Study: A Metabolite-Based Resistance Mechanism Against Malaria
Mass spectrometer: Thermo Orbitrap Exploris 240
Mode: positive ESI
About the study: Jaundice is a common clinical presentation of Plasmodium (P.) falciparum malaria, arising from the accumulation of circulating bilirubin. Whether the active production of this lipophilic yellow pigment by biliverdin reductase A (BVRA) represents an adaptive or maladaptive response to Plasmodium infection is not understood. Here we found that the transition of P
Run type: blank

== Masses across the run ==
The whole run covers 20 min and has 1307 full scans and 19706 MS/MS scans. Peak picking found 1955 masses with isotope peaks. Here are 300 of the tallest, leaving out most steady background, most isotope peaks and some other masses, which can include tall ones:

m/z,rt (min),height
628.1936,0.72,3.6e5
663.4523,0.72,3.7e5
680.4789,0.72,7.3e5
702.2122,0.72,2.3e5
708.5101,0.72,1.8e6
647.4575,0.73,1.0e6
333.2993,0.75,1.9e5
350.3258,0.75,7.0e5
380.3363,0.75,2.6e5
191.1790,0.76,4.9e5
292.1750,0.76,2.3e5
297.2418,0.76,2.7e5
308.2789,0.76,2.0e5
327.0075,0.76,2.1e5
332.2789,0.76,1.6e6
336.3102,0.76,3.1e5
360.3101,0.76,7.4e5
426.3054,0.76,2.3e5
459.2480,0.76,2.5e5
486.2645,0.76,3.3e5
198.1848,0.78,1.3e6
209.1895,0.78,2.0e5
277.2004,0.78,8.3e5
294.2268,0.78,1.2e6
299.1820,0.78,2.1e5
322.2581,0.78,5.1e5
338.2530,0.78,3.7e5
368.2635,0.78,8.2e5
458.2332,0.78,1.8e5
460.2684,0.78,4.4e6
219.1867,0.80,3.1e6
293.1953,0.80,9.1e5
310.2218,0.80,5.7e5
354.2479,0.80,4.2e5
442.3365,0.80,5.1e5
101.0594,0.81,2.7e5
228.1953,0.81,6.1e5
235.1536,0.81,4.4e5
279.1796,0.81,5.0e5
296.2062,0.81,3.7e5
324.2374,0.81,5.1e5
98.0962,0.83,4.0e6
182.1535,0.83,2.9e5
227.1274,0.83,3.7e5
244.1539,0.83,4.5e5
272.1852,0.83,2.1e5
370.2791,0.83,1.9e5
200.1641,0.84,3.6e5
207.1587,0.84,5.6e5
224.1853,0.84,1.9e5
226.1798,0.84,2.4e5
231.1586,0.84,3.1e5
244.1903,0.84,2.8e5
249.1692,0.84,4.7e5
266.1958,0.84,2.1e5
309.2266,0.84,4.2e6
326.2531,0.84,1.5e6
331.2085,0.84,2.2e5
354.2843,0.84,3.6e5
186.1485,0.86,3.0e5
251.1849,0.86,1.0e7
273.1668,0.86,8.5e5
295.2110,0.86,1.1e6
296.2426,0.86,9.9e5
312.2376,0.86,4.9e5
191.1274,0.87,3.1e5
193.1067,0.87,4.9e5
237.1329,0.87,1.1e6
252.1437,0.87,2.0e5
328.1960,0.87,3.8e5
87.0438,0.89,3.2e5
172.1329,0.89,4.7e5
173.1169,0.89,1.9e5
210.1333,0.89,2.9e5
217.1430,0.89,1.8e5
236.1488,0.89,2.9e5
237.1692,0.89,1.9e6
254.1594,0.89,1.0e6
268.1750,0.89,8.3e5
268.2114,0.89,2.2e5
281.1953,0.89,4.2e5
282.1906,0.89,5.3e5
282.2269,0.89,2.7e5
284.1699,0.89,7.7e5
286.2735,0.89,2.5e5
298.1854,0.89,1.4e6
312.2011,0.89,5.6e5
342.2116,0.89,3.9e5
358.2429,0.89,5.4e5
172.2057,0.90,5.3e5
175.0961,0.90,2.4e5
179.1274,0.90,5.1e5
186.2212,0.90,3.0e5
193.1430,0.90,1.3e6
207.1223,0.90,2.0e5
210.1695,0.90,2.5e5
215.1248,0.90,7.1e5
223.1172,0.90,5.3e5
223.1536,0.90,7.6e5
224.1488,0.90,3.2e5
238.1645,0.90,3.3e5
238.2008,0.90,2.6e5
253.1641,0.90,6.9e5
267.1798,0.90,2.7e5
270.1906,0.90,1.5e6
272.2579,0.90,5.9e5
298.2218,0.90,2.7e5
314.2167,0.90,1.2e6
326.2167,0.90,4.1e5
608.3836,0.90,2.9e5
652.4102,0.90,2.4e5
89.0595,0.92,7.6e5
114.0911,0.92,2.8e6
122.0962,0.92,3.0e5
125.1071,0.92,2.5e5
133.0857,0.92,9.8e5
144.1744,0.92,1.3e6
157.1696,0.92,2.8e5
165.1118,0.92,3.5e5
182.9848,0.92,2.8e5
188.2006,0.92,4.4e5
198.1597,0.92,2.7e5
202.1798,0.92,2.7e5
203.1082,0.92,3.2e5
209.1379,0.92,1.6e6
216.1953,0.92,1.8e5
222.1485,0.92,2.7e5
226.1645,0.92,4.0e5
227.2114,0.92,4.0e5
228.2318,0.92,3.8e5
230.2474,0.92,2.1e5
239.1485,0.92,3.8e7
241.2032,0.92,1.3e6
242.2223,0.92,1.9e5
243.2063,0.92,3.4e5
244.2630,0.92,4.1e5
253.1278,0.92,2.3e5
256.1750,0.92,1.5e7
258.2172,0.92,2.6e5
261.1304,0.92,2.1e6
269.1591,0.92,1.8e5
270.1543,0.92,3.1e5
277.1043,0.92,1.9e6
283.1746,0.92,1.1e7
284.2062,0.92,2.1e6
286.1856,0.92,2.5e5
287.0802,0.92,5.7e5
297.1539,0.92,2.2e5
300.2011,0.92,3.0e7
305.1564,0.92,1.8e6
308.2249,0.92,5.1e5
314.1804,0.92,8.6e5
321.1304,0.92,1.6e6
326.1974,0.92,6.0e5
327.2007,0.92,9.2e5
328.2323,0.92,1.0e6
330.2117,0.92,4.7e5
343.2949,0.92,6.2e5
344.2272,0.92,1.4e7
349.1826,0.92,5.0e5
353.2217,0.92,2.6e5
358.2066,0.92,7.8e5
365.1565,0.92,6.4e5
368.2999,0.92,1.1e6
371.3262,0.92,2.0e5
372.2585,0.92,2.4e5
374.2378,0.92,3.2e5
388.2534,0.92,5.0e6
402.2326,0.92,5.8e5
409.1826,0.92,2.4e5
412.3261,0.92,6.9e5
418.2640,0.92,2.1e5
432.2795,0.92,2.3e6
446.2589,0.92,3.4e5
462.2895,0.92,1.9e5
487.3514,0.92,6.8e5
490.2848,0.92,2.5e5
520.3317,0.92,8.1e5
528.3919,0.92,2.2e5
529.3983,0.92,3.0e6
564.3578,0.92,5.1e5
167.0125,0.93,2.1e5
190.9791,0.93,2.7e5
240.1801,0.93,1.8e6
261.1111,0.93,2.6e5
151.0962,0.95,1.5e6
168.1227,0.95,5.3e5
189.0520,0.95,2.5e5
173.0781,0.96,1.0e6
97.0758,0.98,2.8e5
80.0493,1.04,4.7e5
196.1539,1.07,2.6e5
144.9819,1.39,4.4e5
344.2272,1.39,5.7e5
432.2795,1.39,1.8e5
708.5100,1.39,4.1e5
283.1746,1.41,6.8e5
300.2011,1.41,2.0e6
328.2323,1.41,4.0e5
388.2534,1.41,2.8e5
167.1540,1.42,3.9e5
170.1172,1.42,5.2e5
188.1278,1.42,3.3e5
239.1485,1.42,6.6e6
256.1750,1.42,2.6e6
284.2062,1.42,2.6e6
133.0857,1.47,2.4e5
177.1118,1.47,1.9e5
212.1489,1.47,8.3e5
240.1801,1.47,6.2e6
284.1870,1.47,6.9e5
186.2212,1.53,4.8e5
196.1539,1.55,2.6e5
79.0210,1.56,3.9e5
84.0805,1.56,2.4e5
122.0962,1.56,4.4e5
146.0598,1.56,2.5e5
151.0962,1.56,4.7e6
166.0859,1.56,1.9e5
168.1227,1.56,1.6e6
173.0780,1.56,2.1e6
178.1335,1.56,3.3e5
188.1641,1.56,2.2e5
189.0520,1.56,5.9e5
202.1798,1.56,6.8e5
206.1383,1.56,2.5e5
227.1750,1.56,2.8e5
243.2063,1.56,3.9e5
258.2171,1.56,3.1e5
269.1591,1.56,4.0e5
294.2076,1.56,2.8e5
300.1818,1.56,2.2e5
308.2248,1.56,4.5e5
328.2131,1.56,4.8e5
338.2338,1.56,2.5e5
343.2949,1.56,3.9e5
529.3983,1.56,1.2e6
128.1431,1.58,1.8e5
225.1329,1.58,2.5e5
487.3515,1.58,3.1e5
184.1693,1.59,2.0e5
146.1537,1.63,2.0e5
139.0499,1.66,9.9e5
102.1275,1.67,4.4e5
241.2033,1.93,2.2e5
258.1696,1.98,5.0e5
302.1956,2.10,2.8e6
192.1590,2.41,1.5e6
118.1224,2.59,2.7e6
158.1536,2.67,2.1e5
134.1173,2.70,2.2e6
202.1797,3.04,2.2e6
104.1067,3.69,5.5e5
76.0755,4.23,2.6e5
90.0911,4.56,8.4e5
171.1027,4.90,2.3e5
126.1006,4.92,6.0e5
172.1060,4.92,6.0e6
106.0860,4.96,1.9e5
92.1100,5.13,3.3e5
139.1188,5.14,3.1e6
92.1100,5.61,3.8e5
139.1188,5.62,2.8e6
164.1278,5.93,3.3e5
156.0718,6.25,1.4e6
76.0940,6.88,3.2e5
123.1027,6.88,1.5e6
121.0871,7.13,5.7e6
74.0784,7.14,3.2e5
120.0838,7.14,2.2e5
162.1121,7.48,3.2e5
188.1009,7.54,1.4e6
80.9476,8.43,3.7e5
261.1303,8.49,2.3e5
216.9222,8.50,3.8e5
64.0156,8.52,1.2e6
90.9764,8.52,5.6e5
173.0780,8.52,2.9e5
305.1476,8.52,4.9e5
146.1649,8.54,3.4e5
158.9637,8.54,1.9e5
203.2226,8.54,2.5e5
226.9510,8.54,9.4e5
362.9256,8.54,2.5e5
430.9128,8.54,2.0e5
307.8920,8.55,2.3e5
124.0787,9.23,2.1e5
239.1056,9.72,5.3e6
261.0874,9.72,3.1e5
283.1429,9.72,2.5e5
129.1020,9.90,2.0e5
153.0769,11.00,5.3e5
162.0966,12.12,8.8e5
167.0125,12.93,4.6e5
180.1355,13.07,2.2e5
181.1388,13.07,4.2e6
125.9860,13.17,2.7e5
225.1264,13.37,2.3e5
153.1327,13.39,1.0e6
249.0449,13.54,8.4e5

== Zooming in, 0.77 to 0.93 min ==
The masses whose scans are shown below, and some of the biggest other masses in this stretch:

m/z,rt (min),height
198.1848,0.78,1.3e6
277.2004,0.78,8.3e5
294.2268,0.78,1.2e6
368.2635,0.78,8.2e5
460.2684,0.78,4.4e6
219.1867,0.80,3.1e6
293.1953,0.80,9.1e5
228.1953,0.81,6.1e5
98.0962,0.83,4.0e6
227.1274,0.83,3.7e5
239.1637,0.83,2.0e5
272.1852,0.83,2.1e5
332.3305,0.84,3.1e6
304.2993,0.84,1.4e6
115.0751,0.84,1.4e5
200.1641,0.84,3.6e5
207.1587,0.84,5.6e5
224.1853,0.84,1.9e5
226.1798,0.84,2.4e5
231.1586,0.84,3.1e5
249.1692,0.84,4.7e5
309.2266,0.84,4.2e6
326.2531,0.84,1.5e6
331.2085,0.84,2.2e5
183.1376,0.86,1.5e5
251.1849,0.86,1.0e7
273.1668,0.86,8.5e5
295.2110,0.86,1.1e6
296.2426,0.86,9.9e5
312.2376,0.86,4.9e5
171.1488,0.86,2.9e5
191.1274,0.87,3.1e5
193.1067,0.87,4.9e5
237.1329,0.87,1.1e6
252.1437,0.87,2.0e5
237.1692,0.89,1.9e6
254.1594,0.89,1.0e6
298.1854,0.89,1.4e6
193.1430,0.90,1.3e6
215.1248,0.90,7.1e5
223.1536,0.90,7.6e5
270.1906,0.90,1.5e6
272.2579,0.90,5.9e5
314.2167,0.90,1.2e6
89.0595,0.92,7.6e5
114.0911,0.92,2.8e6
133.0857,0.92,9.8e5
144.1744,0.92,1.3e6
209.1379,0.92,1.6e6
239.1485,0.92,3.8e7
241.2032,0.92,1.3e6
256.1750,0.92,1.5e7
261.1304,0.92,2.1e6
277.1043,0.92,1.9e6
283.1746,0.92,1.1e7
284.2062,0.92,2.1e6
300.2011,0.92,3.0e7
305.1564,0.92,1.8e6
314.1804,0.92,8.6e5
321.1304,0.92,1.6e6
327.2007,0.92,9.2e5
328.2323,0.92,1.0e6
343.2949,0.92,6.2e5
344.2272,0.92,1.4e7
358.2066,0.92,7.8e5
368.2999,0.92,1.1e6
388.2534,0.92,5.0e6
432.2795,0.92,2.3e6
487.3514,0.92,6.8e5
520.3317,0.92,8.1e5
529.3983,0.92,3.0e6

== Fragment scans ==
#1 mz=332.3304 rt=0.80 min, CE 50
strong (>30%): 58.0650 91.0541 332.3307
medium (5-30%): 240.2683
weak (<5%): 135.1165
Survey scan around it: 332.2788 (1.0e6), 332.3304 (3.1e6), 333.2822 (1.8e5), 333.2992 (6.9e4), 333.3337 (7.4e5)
The ion is C23H42N+. Confidence 1.00.
Assigned peaks: 332.3307 = precursor | 240.2683 = C16H34N+ | 91.0541 = C7H7+ | 58.0650 = C3H8N+

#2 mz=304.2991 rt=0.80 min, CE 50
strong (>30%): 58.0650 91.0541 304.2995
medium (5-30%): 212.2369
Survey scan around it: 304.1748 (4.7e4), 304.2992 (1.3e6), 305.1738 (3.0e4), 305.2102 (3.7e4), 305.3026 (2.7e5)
The ion is C21H38N+. Confidence 1.00.
Assigned peaks: 304.2995 = precursor | 212.2369 = C14H30N+ | 91.0541 = C7H7+ | 58.0650 = C3H8N+

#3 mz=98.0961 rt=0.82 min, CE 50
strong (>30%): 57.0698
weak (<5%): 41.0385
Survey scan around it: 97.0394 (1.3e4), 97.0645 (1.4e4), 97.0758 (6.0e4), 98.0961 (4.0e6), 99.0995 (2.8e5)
The ion is C6H12N+. Confidence 0.99.
Assigned peaks: 57.0698 = C4H9+ | 41.0385 = C3H5+

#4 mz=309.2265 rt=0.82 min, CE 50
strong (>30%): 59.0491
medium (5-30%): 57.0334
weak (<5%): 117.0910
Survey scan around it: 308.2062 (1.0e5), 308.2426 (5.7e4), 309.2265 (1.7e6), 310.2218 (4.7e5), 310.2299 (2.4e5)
Ion C15H33O6+, likely [M+H]+ of C15H32O6; structure open. Confidence 1.00.
Assigned peaks: 59.0491 = C3H7O+ | 57.0334 = C3H5O+
Candidates for C15H32O6 [M+H]+, with the chance of each: PPG (5), CC(O)COC(C)COC(C)COC(C)COC(C)CO, p=0.28 | CC(O)COCC(C)OC(C)COCC(C)OC(C)CO, p=0.08 | CC(O)COC(C)COCC(C)OCC(C)OCC(C)O, p=0.04 | OCCCOCCCOCCCOCCCOCCCO, p=0.03 | other, p=0.57

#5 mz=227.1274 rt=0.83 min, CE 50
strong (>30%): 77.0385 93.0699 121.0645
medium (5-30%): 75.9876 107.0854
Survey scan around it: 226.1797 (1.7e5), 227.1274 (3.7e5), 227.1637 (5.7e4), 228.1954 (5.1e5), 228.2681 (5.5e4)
Ion C12H19O4+, likely [M+H]+ of C12H18O4; structure open. Confidence 0.97.
Assigned peaks: 121.0645 = C8H9O+ | 107.0854 = C8H11+ | 93.0699 = C7H9+ | 77.0385 = C6H5+
Candidates for C12H18O4 [M+H]+, with the chance of each: 2-[2-(2-phenoxyethoxy)ethoxy]ethanol, OCCOCCOCCOc1ccccc1, p=0.15 | 3-[4-(2-methoxyethyl)phenoxy]propane-1,2-diol, COCCc1ccc(OCC(O)CO)cc1, p=0.03 | other, p=0.82

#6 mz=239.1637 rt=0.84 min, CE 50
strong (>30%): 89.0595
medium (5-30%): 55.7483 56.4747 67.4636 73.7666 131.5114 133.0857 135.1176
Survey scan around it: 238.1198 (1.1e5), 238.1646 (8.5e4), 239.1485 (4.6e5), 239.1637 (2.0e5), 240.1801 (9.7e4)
The ion is C14H23O3+. Confidence 0.94. The spectrum may be mixed.
Assigned peaks: 135.1176 = C10H15+

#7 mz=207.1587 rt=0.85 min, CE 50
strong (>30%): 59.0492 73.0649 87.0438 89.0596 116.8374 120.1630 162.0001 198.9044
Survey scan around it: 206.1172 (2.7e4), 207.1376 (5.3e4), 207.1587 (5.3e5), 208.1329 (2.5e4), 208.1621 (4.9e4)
The ion is C10H23O4+. Confidence 0.95.
Assigned peaks: 89.0596 = C4H9O2+ | 87.0438 = C4H7O2+ | 73.0649 = C4H9O+ | 59.0492 = C3H7O+
Candidates for C10H22O4 [M+H]+, with the chance of each: CCCOCCCOCCOCCO (in silico), p=0.13 | COCC(C)OCC(C)OCC(C)O, p=0.03 | other, p=0.84

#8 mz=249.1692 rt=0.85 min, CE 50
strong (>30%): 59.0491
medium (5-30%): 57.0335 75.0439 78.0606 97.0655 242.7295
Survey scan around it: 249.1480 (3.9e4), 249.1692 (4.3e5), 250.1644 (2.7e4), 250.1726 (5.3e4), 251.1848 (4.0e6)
Ion C12H25O5+, likely [M+H]+ of C12H24O5; structure open. Confidence 0.90.
Assigned peaks: 97.0655 = C6H9O+ | 75.0439 = C3H7O2+ | 59.0491 = C3H7O+ | 57.0335 = C3H5O+

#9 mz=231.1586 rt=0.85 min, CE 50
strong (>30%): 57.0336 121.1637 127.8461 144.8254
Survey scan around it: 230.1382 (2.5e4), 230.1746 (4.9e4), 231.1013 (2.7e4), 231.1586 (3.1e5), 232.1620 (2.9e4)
Best ion formula, uncertain: C12H23O4+. Much of the strong signal is not assigned to this ion.

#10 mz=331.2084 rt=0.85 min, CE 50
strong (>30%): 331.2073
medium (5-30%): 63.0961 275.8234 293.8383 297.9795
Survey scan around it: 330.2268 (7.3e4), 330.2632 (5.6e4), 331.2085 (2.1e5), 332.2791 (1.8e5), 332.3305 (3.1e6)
Elutes with scan 4, and the two masses fit one molecule, C15H32O6, as [M+H]+ there and [M+Na]+ here. That would make the ion C15H32NaO6+.

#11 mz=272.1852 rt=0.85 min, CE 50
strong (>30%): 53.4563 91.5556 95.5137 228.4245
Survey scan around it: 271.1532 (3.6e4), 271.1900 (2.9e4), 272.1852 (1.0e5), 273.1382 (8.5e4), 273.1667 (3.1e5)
Best ion formula, uncertain: C14H26NO4+. Another ion of the same compound would help confirm this. Much of the strong signal is not assigned to this ion.

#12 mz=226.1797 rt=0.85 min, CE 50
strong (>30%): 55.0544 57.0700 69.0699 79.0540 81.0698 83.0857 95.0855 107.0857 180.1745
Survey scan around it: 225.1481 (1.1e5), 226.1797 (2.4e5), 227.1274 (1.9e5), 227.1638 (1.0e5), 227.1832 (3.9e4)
The ion is C13H24NO2+. Confidence 0.99.
Assigned peaks: 180.1745 = C12H22N+ | 107.0857 = C8H11+ | 95.0855 = C7H11+ | 83.0857 = C6H11+ | 81.0698 = C6H9+ | 79.0540 = C6H7+ | 69.0699 = C5H9+ | 57.0700 = C4H9+ | 55.0544 = C4H7+

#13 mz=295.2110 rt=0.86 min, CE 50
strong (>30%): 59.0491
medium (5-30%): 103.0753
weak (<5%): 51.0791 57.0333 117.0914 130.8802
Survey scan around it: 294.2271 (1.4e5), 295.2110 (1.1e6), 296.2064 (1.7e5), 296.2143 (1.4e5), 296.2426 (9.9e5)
Ion C14H31O6+, likely [M+H]+ of C14H30O6; structure open. Confidence 0.98.
Assigned peaks: 103.0753 = C5H11O2+ | 59.0491 = C3H7O+ | 57.0333 = C3H5O+
Candidates for C14H30O6 [M+H]+, with the chance of each: COCCOCCCOCCCOCCOCCOC (in silico), p=0.08 | CC(O)COCC(C)OCCOC(C)COCC(C)O, p=0.06 | CC(O)COC(C)COCCOCC(C)OCC(C)O, p=0.05 | OCCCOCCCOCCCOCCOCCCO (in silico), p=0.03 | other, p=0.78

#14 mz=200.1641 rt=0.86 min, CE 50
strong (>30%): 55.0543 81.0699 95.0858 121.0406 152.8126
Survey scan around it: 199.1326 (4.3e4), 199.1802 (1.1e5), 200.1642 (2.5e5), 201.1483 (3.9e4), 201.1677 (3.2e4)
The ion is C11H22NO2+. Confidence 0.99.
Assigned peaks: 95.0858 = C7H11+ | 81.0699 = C6H9+ | 55.0543 = C4H7+

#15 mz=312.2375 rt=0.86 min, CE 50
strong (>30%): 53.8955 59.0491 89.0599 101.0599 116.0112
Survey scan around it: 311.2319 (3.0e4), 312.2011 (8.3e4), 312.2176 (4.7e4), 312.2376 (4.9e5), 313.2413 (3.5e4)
Comes out with scan 13, and together they fit one molecule, C14H30O6, as [M+H]+ there and [M+NH4]+ here. So this ion is probably C14H34NO6+.
Assigned peaks: 101.0599 = C5H9O2+ | 89.0599 = C4H9O2+ | 59.0491 = C3H7O+

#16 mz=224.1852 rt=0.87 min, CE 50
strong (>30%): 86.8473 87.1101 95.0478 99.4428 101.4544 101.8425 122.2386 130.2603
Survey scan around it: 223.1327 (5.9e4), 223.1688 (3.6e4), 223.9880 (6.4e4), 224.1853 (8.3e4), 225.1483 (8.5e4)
The ion is C10H26NO4+. Another ion of the same compound would help confirm this. Much of the strong signal is not assigned to this ion. The spectrum may be mixed.

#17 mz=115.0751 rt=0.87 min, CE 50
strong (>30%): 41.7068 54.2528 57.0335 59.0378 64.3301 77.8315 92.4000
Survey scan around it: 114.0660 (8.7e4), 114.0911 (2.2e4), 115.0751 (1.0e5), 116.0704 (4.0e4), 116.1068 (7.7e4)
The ion is C6H11O2+. Possibly formed in the source. Much of the strong signal is not assigned to this ion.

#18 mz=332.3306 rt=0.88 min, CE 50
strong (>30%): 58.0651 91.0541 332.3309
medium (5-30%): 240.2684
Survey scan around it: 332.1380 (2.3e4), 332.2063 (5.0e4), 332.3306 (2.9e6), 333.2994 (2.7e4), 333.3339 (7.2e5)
Benzyl-dimethyl-tetradecylammonium, CCCCCCCCCCCCCC[N+](C)(C)Cc1ccccc1 or a close isomer (C23H42N, [M]+). Confidence 0.97.
Assigned peaks: 332.3309 = precursor | 240.2684 = C16H34N+ | 91.0541 = C7H7+ | 58.0651 = C3H8N+

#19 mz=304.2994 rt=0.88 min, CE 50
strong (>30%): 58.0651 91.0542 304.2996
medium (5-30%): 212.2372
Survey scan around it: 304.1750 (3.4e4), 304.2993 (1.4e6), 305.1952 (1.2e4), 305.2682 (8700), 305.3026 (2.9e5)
The ion is C21H38N+. Confidence 1.00. Class: Benzene and substituted derivatives.
Assigned peaks: 304.2996 = precursor | 212.2372 = C14H30N+ | 91.0542 = C7H7+ | 58.0651 = C3H8N+

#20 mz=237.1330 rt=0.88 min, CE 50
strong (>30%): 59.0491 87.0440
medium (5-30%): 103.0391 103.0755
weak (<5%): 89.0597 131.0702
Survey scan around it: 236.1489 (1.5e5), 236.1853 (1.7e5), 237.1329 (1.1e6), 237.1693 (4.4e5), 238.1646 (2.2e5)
Ion C10H21O6+, likely [M+H]+ of C10H20O6; structure open. Confidence 0.99.
Assigned peaks: 103.0755 = C5H11O2+ | 103.0391 = C4H7O3+ | 87.0440 = C4H7O2+ | 59.0491 = C3H7O+

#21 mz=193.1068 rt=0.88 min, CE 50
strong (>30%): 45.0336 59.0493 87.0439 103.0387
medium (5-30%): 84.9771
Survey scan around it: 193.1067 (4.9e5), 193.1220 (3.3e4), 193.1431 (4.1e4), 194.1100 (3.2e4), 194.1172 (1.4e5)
Ion C8H17O5+, likely [M+H]+ of C8H16O5; structure open. Confidence 0.97.
Assigned peaks: 103.0387 = C4H7O3+ | 87.0439 = C4H7O2+ | 59.0493 = C3H7O+ | 45.0336 = C2H5O+

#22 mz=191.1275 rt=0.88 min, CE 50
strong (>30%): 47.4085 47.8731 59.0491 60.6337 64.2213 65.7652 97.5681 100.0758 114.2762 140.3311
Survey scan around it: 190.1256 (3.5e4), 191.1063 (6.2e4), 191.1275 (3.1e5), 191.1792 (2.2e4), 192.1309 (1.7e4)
The ion is C9H19O4+. Another ion of the same compound would help confirm this. Much of the strong signal is not assigned to this ion.

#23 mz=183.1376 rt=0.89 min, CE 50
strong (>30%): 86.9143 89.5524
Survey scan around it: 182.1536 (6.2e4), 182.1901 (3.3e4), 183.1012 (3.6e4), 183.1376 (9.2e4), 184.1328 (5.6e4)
The ion is C11H19O2+. Another ion of the same compound would help confirm this. Much of the strong signal is not assigned to this ion. The spectrum may be mixed.

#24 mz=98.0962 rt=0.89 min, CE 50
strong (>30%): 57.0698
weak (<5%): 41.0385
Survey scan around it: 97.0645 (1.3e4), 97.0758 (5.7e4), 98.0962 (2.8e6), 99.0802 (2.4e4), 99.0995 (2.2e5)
The ion is C6H12N+. Confidence 0.99.
Assigned peaks: 57.0698 = C4H9+

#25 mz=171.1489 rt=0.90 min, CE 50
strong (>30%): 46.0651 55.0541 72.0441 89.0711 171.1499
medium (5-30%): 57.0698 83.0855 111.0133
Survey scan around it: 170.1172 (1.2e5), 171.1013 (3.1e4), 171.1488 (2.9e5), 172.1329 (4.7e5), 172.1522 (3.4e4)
3-Cyclohexyl-1,1-dimethylurea, CN(C)C(=O)NC1CCCCC1; C9H18N2O, [M+H]+. No standard was run. Confidence 0.92. Class: Organic carbonic acids and derivatives.
Assigned peaks: 171.1499 = precursor | 89.0711 = C3H9N2O+ | 83.0855 = C6H11+ | 72.0441 = C3H6NO+ | 57.0698 = C4H9+ | 55.0541 = C4H7+ | 46.0651 = C2H8N+
Candidates for C9H18N2O [M+H]+, with the chance of each: 3-Cyclohexyl-1,1-dimethylurea, CN(C)C(=O)NC1CCCCC1, p=0.92 | other, p=0.08

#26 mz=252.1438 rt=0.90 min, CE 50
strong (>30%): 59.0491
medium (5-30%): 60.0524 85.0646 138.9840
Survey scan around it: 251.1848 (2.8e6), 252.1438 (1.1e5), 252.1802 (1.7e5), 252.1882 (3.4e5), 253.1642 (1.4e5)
Best ion formula, uncertain: C10H22NO6+. Confidence 0.65. The spectrum may be mixed.
Assigned peaks: 85.0646 = C5H9O+ | 59.0491 = C3H7O+

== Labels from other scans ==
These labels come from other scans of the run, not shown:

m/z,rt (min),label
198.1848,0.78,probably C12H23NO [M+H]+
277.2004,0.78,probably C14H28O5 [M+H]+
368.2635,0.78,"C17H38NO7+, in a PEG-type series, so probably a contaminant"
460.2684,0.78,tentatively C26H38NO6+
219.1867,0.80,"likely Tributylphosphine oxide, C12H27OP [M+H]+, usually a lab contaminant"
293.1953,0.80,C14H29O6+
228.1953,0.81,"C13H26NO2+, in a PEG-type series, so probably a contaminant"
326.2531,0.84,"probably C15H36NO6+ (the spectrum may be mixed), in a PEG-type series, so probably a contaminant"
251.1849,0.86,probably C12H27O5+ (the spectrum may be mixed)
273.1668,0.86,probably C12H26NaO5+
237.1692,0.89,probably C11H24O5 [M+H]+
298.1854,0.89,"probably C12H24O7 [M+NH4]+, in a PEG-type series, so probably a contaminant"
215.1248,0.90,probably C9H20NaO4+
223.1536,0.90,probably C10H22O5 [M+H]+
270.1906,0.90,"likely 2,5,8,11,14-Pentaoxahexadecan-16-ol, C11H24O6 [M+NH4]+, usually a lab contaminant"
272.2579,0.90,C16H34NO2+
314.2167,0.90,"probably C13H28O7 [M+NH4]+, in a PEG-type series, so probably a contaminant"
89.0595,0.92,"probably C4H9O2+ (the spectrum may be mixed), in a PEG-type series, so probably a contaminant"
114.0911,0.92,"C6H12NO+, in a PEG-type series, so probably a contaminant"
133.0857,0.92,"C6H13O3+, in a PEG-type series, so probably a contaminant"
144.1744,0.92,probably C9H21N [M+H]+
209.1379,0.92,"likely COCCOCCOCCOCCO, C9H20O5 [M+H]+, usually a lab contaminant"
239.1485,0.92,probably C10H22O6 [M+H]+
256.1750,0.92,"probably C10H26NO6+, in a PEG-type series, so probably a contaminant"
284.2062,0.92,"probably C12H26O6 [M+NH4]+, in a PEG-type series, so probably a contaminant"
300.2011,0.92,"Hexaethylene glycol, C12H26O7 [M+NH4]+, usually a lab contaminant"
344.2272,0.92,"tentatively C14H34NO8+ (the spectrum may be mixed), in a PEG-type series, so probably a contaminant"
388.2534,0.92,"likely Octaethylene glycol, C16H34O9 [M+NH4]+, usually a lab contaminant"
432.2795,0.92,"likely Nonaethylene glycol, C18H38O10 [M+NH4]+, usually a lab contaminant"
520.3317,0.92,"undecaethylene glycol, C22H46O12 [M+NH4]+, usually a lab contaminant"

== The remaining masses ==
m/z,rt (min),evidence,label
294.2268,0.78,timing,probably [M+NH4]+ of the molecule that gives 277.2004 (C14H28O5)
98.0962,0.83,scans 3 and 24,"C6H12N+, in a PEG-type series, so probably a contaminant"
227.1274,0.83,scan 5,probably C12H18O4 [M+H]+
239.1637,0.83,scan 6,C14H23O3+ (the spectrum may be mixed)
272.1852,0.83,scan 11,tentatively C14H26NO4+ (the spectrum may be mixed)
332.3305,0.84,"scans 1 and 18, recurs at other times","Benzyl-dimethyl-tetradecylammonium or an isomer, C23H42N [M]+, usually a lab contaminant (perhaps background, or a peak's tail)"
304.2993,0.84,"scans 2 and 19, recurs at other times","C21H38N+ (perhaps background, or a peak's tail)"
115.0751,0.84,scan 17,probably C6H11O2+ (the spectrum may be mixed)
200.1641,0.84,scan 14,C11H22NO2+
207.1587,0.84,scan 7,C10H23O4+
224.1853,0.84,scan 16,"probably C10H26NO4+ (the spectrum may be mixed), in a PEG-type series, so probably a contaminant"
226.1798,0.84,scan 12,C13H24NO2+
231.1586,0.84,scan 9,tentatively C12H23O4+ (the spectrum may be mixed)
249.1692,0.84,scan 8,probably C12H24O5 [M+H]+
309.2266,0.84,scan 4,probably C15H32O6 [M+H]+
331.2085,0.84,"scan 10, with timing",probably [M+Na]+ of the molecule that gives 309.2266 (C15H32O6)
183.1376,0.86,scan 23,probably C11H19O2+ (the spectrum may be mixed)
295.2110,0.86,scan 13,probably C14H30O6 [M+H]+
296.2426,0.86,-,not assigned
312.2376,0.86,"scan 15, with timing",probably [M+NH4]+ of the molecule that gives 295.2110 (C14H30O6)
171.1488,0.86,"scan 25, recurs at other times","3-Cyclohexyl-1,1-dimethylurea, C9H18N2O [M+H]+ (perhaps background, or a peak's tail)"
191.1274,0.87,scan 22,probably C9H19O4+ (the spectrum may be mixed)
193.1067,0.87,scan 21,probably C8H16O5 [M+H]+
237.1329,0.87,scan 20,probably C10H20O6 [M+H]+
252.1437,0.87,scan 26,tentatively C10H22NO6+ (the spectrum may be mixed)
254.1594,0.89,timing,probably [M+NH4]+ of the molecule that gives 237.1329 (C10H20O6)
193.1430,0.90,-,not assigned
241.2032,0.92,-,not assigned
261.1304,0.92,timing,probably [M+Na]+ of the molecule that gives 239.1485 (C10H22O6)
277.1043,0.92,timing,probably [M+K]+ of the molecule that gives 239.1485 (C10H22O6)
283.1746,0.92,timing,"probably [M+H]+ of the molecule that gives 300.2011 (Hexaethylene glycol), usually a lab contaminant"
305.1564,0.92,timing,"probably [M+Na]+ of the molecule that gives 300.2011 (Hexaethylene glycol), usually a lab contaminant"
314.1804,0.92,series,"probably an ethoxylated polymer, one of a series with steps of C2H4O"
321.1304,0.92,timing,"probably [M+K]+ of the molecule that gives 300.2011 (Hexaethylene glycol), usually a lab contaminant"
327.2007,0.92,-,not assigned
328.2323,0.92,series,"probably an ethoxylated polymer, one of a series with steps of C2H4O"
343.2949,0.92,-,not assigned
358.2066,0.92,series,"probably an ethoxylated polymer, one of a series with steps of C2H4O"
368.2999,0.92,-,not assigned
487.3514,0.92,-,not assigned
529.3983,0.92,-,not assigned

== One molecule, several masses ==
- At 0.78 min, 2 masses probably come from one molecule, C14H28O5: 277.2004 [M+H]+ and 294.2268 [M+NH4]+.
- At 0.84 min, 2 masses probably come from one molecule, C15H32O6: 309.2266 [M+H]+ and 331.2085 [M+Na]+.
- At 0.86 min, 2 masses probably come from one molecule, C14H30O6: 295.2110 [M+H]+ and 312.2376 [M+NH4]+.
- At 0.87 min, 2 masses probably come from one molecule, C10H20O6: 237.1329 [M+H]+ and 254.1594 [M+NH4]+.
- At 0.92 min, 4 masses probably come from one molecule, Hexaethylene glycol (C12H26O7), usually a lab contaminant: 300.2011 [M+NH4]+, 283.1746 [M+H]+, 305.1564 [M+Na]+ and 321.1304 [M+K]+.
- At 0.92 min, 3 masses probably come from one molecule, C10H22O6: 239.1485 [M+H]+, 261.1304 [M+Na]+ and 277.1043 [M+K]+.